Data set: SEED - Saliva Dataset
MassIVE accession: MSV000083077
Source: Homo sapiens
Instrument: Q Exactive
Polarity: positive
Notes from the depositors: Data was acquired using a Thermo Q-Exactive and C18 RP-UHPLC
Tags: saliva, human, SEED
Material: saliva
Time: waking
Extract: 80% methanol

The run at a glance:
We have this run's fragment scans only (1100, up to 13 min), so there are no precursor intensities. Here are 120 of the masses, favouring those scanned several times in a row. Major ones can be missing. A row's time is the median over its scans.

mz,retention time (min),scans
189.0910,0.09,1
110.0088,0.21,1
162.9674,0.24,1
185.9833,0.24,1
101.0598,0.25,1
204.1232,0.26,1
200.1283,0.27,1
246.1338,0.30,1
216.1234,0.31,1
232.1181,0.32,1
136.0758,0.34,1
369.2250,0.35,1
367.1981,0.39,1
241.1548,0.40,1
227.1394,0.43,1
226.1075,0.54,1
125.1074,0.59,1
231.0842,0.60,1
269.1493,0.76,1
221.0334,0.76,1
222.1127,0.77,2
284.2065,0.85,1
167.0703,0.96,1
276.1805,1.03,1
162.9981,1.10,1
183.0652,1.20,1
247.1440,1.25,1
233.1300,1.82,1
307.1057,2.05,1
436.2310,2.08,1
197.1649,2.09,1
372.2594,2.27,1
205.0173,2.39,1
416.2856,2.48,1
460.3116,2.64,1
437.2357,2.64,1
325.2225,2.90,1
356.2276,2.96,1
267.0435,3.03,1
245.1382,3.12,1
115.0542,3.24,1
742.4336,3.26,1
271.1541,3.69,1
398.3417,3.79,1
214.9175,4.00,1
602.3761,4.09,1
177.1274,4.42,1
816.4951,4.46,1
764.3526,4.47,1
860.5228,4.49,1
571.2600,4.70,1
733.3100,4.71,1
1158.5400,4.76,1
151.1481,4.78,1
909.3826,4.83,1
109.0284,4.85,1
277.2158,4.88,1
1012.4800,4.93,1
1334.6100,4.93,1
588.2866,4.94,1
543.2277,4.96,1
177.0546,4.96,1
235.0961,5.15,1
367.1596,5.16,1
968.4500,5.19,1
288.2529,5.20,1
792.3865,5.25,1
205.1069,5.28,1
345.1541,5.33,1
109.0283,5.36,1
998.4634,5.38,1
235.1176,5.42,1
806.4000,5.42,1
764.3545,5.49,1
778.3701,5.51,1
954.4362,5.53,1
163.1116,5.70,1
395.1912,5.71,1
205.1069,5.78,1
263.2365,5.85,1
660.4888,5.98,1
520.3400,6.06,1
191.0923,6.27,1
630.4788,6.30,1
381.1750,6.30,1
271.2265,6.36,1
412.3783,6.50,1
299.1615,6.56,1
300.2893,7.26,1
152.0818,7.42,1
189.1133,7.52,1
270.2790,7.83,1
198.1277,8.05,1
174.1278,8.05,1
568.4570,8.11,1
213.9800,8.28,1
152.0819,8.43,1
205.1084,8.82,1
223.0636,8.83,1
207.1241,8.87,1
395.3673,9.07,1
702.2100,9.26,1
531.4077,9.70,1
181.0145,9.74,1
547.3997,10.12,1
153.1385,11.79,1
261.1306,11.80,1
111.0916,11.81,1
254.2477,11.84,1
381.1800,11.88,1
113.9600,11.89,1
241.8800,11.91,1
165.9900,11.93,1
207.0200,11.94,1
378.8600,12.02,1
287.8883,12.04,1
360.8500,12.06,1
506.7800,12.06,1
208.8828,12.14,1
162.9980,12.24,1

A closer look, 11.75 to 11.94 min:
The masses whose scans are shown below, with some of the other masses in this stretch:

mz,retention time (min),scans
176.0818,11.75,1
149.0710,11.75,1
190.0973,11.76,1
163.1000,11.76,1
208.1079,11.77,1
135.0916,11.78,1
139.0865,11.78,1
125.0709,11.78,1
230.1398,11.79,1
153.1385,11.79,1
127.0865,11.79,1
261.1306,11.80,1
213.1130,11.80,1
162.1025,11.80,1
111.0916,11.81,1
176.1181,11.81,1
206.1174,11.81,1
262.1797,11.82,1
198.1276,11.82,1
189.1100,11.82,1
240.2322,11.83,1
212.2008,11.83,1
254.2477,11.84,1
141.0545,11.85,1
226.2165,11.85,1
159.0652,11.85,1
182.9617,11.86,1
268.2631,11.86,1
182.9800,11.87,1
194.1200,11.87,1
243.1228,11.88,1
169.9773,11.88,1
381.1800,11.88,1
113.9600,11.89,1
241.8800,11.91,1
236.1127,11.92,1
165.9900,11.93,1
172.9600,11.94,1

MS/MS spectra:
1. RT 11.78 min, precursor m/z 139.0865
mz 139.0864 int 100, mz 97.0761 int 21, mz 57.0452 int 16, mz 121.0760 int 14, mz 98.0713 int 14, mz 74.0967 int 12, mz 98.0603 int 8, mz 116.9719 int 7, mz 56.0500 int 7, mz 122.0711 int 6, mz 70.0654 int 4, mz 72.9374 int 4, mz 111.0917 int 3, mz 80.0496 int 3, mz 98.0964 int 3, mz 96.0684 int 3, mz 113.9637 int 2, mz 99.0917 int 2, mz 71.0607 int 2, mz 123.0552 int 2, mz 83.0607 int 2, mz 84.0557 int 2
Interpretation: Ion formula probably C7H11N2O+.
Annotated peaks:
m/z 56.0500 C3H6N+ loss of C4H5NO
m/z 57.0452 C2H5N2+ loss of C5H6O
m/z 70.0654 C4H8N+ loss of C3H3NO
m/z 71.0607 C3H7N2+ loss of C4H4O
m/z 80.0496 C5H6N+ loss of C2H5NO
m/z 83.0607 C4H7N2+ loss of C3H4O
m/z 97.0761 C5H9N2+ loss of C2H2O
m/z 98.0603 C5H8NO+ loss of C2H3N
m/z 111.0917 C6H11N2+ loss of CO
m/z 121.0760 C7H9N2+ loss of H2O
m/z 123.0552 C6H7N2O+ loss of CH4
m/z 139.0864 precursor

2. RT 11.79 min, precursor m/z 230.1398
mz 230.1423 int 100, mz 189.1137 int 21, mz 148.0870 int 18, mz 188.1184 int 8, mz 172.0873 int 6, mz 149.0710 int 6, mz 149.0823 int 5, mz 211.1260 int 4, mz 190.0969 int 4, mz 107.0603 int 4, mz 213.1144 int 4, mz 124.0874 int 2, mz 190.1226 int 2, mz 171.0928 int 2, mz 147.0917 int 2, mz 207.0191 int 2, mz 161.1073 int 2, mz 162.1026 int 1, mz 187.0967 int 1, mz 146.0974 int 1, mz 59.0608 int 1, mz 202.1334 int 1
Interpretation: Precursor loses NH3 to 213.1144. Candidate ion formulas, none certain: C12H16N5+ 0.56. Under C12H16N5+: assigned product ions: 213.1144 C12H13N4+, 189.1137 C10H13N4+, 188.1184 C11H14N3+, 172.0873 C10H10N3+, 162.1026 C9H12N3+, 161.1073 C10H13N2+, 149.0823 C7H9N4+, 148.0870 C8H10N3+, 147.0917 C9H11N2+, 146.0974 C10H12N+, 124.0874 C6H10N3+, 107.0603 C6H7N2+, 59.0608 C2H7N2+.

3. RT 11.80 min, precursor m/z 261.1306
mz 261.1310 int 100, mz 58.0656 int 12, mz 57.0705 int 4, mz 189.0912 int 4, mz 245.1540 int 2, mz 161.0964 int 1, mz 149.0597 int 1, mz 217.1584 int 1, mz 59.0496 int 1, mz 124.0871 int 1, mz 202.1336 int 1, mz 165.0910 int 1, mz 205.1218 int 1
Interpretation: Ion formula probably C10H22NaO6+. Another ion of the same compound would help confirm this.

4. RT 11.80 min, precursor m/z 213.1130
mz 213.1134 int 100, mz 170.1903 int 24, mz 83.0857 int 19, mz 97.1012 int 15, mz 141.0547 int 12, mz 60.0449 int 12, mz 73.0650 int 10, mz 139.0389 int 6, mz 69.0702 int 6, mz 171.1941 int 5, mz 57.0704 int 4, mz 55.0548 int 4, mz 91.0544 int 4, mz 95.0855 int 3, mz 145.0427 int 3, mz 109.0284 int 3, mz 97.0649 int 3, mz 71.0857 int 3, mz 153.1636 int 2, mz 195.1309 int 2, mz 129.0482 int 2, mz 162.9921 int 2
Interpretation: C11H17O4+; most likely C11H16O4 as [M+H]+. No structure assigned. A better scan would help confirm this.
Annotated peaks:
m/z 55.0548 C4H7+
m/z 57.0704 C4H9+
m/z 69.0702 C5H9+
m/z 71.0857 C5H11+
m/z 73.0650 C4H9O+
m/z 83.0857 C6H11+
m/z 91.0544 C7H7+
m/z 95.0855 C7H11+
m/z 97.0649 C6H9O+
m/z 97.1012 C7H13+
m/z 109.0284 C6H5O2+
m/z 139.0389 C7H7O3+ loss of C4H10O
m/z 141.0547 C7H9O3+ loss of C4H8O
m/z 213.1134 precursor

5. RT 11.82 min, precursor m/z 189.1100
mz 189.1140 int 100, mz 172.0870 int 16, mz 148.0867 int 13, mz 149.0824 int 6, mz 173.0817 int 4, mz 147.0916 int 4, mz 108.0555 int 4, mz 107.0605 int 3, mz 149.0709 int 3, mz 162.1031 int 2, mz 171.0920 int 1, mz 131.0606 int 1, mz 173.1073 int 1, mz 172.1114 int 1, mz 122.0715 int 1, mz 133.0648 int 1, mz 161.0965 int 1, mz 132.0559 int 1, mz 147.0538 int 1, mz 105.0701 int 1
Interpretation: Small ions: 108.0555 C5H6N3+, 107.0605 C6H7N2+.

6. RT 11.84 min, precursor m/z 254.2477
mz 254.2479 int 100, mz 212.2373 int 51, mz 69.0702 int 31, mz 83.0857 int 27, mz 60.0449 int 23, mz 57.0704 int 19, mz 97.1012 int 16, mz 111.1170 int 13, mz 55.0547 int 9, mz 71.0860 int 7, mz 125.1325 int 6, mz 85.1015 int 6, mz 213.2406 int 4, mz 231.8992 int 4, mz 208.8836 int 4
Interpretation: C16H32NO+; most likely C16H31NO as [M+H]+. No structure assigned.
Annotated peaks:
m/z 55.0547 C4H7+
m/z 57.0704 C4H9+
m/z 60.0449 C2H6NO+
m/z 69.0702 C5H9+
m/z 71.0860 C5H11+
m/z 83.0857 C6H11+
m/z 85.1015 C6H13+
m/z 97.1012 C7H13+
m/z 111.1170 C8H15+
m/z 125.1325 C9H17+
m/z 212.2373 C14H30N+ loss of C2H2O
m/z 254.2479 precursor

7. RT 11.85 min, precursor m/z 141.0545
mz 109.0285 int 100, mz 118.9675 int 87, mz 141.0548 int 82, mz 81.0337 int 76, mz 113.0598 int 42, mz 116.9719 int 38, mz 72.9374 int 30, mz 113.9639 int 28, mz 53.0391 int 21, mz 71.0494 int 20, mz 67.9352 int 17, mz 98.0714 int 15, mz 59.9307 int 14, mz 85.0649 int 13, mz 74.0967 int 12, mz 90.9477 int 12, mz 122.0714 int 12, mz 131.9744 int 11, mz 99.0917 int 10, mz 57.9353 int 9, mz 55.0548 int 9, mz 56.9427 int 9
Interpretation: Ion formula probably C7H9O3+. A better scan would help confirm this.

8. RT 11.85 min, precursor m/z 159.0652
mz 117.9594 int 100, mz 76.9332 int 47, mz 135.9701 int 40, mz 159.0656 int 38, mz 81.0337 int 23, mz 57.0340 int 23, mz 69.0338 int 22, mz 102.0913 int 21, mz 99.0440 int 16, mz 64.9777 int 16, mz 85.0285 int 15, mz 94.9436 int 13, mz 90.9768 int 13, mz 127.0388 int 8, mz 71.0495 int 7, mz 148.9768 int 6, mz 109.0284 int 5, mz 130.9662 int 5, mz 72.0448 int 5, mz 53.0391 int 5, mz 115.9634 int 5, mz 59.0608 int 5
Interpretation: C7H11O4+; most likely C7H10O4 as [M+H]+. No structure assigned.

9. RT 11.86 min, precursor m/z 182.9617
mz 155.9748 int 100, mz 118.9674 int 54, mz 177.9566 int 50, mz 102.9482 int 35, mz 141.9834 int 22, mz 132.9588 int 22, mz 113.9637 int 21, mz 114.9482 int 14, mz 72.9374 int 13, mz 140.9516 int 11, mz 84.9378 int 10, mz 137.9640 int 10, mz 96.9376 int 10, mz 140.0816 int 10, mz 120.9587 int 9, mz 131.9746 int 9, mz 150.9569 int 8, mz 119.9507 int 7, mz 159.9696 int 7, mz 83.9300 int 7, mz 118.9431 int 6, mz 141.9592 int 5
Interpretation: Likely inorganic or metal-containing ion.

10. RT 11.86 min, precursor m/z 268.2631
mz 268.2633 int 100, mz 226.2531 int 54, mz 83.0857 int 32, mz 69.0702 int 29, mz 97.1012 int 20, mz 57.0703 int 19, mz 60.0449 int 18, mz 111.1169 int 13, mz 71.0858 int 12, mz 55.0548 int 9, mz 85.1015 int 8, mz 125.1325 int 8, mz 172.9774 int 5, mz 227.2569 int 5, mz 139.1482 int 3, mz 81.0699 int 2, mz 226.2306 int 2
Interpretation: Ion formula probably C17H34NO+.
Annotated peaks:
m/z 55.0548 C4H7+
m/z 57.0703 C4H9+
m/z 60.0449 C2H6NO+
m/z 69.0702 C5H9+
m/z 71.0858 C5H11+
m/z 81.0699 C6H9+
m/z 83.0857 C6H11+
m/z 85.1015 C6H13+
m/z 97.1012 C7H13+
m/z 111.1169 C8H15+
m/z 125.1325 C9H17+
m/z 139.1482 C10H19+
m/z 226.2531 C15H32N+ loss of C2H2O
m/z 268.2633 precursor

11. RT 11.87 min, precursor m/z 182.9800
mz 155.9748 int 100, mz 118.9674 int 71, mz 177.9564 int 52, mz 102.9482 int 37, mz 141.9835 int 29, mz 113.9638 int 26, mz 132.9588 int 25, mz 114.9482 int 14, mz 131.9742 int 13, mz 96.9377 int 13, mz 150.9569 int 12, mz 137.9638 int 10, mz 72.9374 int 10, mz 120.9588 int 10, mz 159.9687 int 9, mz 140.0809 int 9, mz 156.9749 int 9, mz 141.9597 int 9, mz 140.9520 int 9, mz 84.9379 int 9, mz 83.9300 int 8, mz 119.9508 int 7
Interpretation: Likely inorganic or metal-containing ion.

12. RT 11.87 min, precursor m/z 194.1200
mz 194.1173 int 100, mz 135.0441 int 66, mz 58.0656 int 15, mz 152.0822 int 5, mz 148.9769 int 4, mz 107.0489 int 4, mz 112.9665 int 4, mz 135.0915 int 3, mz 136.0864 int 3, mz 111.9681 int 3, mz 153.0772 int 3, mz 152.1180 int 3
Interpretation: C11H16NO2+; most likely C11H15NO2 as [M+H]+. No structure assigned.
Annotated peaks:
m/z 58.0656 C3H8N+
m/z 107.0489 C7H7O+ loss of C4H9NO
m/z 135.0441 C8H7O2+ loss of C3H9N
m/z 194.1173 precursor

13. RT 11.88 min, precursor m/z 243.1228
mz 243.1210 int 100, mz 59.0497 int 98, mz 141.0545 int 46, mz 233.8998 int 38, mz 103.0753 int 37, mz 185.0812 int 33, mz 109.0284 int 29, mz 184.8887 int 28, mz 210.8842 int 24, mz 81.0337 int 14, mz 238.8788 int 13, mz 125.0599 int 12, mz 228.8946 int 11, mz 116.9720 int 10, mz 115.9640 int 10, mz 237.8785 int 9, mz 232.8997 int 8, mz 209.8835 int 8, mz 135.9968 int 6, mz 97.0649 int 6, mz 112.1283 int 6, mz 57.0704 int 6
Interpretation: Small ions: 125.0599 C7H9O2+, 109.0284 C6H5O2+, 103.0753 C5H11O2+, 97.0649 C6H9O+, 81.0337 C5H5O+, 59.0497 C3H7O+, 57.0704 C4H9+.

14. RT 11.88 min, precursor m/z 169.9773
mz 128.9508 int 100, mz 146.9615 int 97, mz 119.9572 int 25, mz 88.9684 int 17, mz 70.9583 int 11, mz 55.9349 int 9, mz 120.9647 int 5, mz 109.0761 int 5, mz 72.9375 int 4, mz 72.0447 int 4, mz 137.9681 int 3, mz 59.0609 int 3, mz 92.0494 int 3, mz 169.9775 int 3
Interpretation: Likely inorganic or metal-containing ion.

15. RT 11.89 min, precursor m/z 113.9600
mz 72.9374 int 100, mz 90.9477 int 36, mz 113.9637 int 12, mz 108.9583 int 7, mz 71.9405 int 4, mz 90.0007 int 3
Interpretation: Likely inorganic or metal-containing ion.

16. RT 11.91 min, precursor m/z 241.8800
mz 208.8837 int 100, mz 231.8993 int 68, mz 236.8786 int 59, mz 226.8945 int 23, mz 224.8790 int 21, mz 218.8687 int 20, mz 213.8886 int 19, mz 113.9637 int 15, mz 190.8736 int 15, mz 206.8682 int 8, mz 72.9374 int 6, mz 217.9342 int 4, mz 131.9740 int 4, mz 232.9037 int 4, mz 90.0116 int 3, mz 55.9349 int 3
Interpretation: Likely inorganic or metal-containing ion.

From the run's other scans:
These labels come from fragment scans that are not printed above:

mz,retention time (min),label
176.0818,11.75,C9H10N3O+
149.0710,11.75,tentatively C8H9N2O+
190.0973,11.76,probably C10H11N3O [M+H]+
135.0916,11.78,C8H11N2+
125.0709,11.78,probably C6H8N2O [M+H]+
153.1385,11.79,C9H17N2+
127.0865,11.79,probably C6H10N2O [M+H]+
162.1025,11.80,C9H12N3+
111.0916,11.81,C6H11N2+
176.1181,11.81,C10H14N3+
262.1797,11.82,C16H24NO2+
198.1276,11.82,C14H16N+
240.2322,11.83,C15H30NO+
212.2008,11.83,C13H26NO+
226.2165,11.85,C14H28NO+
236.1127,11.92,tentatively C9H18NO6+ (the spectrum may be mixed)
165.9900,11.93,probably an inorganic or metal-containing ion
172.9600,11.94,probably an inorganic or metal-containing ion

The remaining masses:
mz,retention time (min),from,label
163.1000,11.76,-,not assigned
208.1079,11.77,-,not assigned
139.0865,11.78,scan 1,tentatively C7H11N2O+
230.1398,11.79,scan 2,not assigned
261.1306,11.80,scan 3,tentatively C10H22NaO6+
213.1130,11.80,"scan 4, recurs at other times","probably C11H16O4 [M+H]+ (perhaps background, or a peak's tail)"
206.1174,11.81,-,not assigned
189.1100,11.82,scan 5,not assigned
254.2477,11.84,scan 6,probably C16H31NO [M+H]+
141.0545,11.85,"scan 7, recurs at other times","tentatively C7H9O3+ (perhaps background, or a peak's tail)"
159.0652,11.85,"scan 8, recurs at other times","probably C7H10O4 [M+H]+ (perhaps background, or a peak's tail)"
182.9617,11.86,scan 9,probably an inorganic or metal-containing ion
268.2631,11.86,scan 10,tentatively C17H34NO+
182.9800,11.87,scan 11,probably an inorganic or metal-containing ion
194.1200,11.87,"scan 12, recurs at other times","probably C11H15NO2 [M+H]+ (perhaps background, or a peak's tail)"
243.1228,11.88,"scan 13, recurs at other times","not assigned (perhaps background, or a peak's tail)"
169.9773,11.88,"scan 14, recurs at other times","probably an inorganic or metal-containing ion (perhaps background, or a peak's tail)"
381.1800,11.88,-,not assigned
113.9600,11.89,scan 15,probably an inorganic or metal-containing ion
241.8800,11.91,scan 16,probably an inorganic or metal-containing ion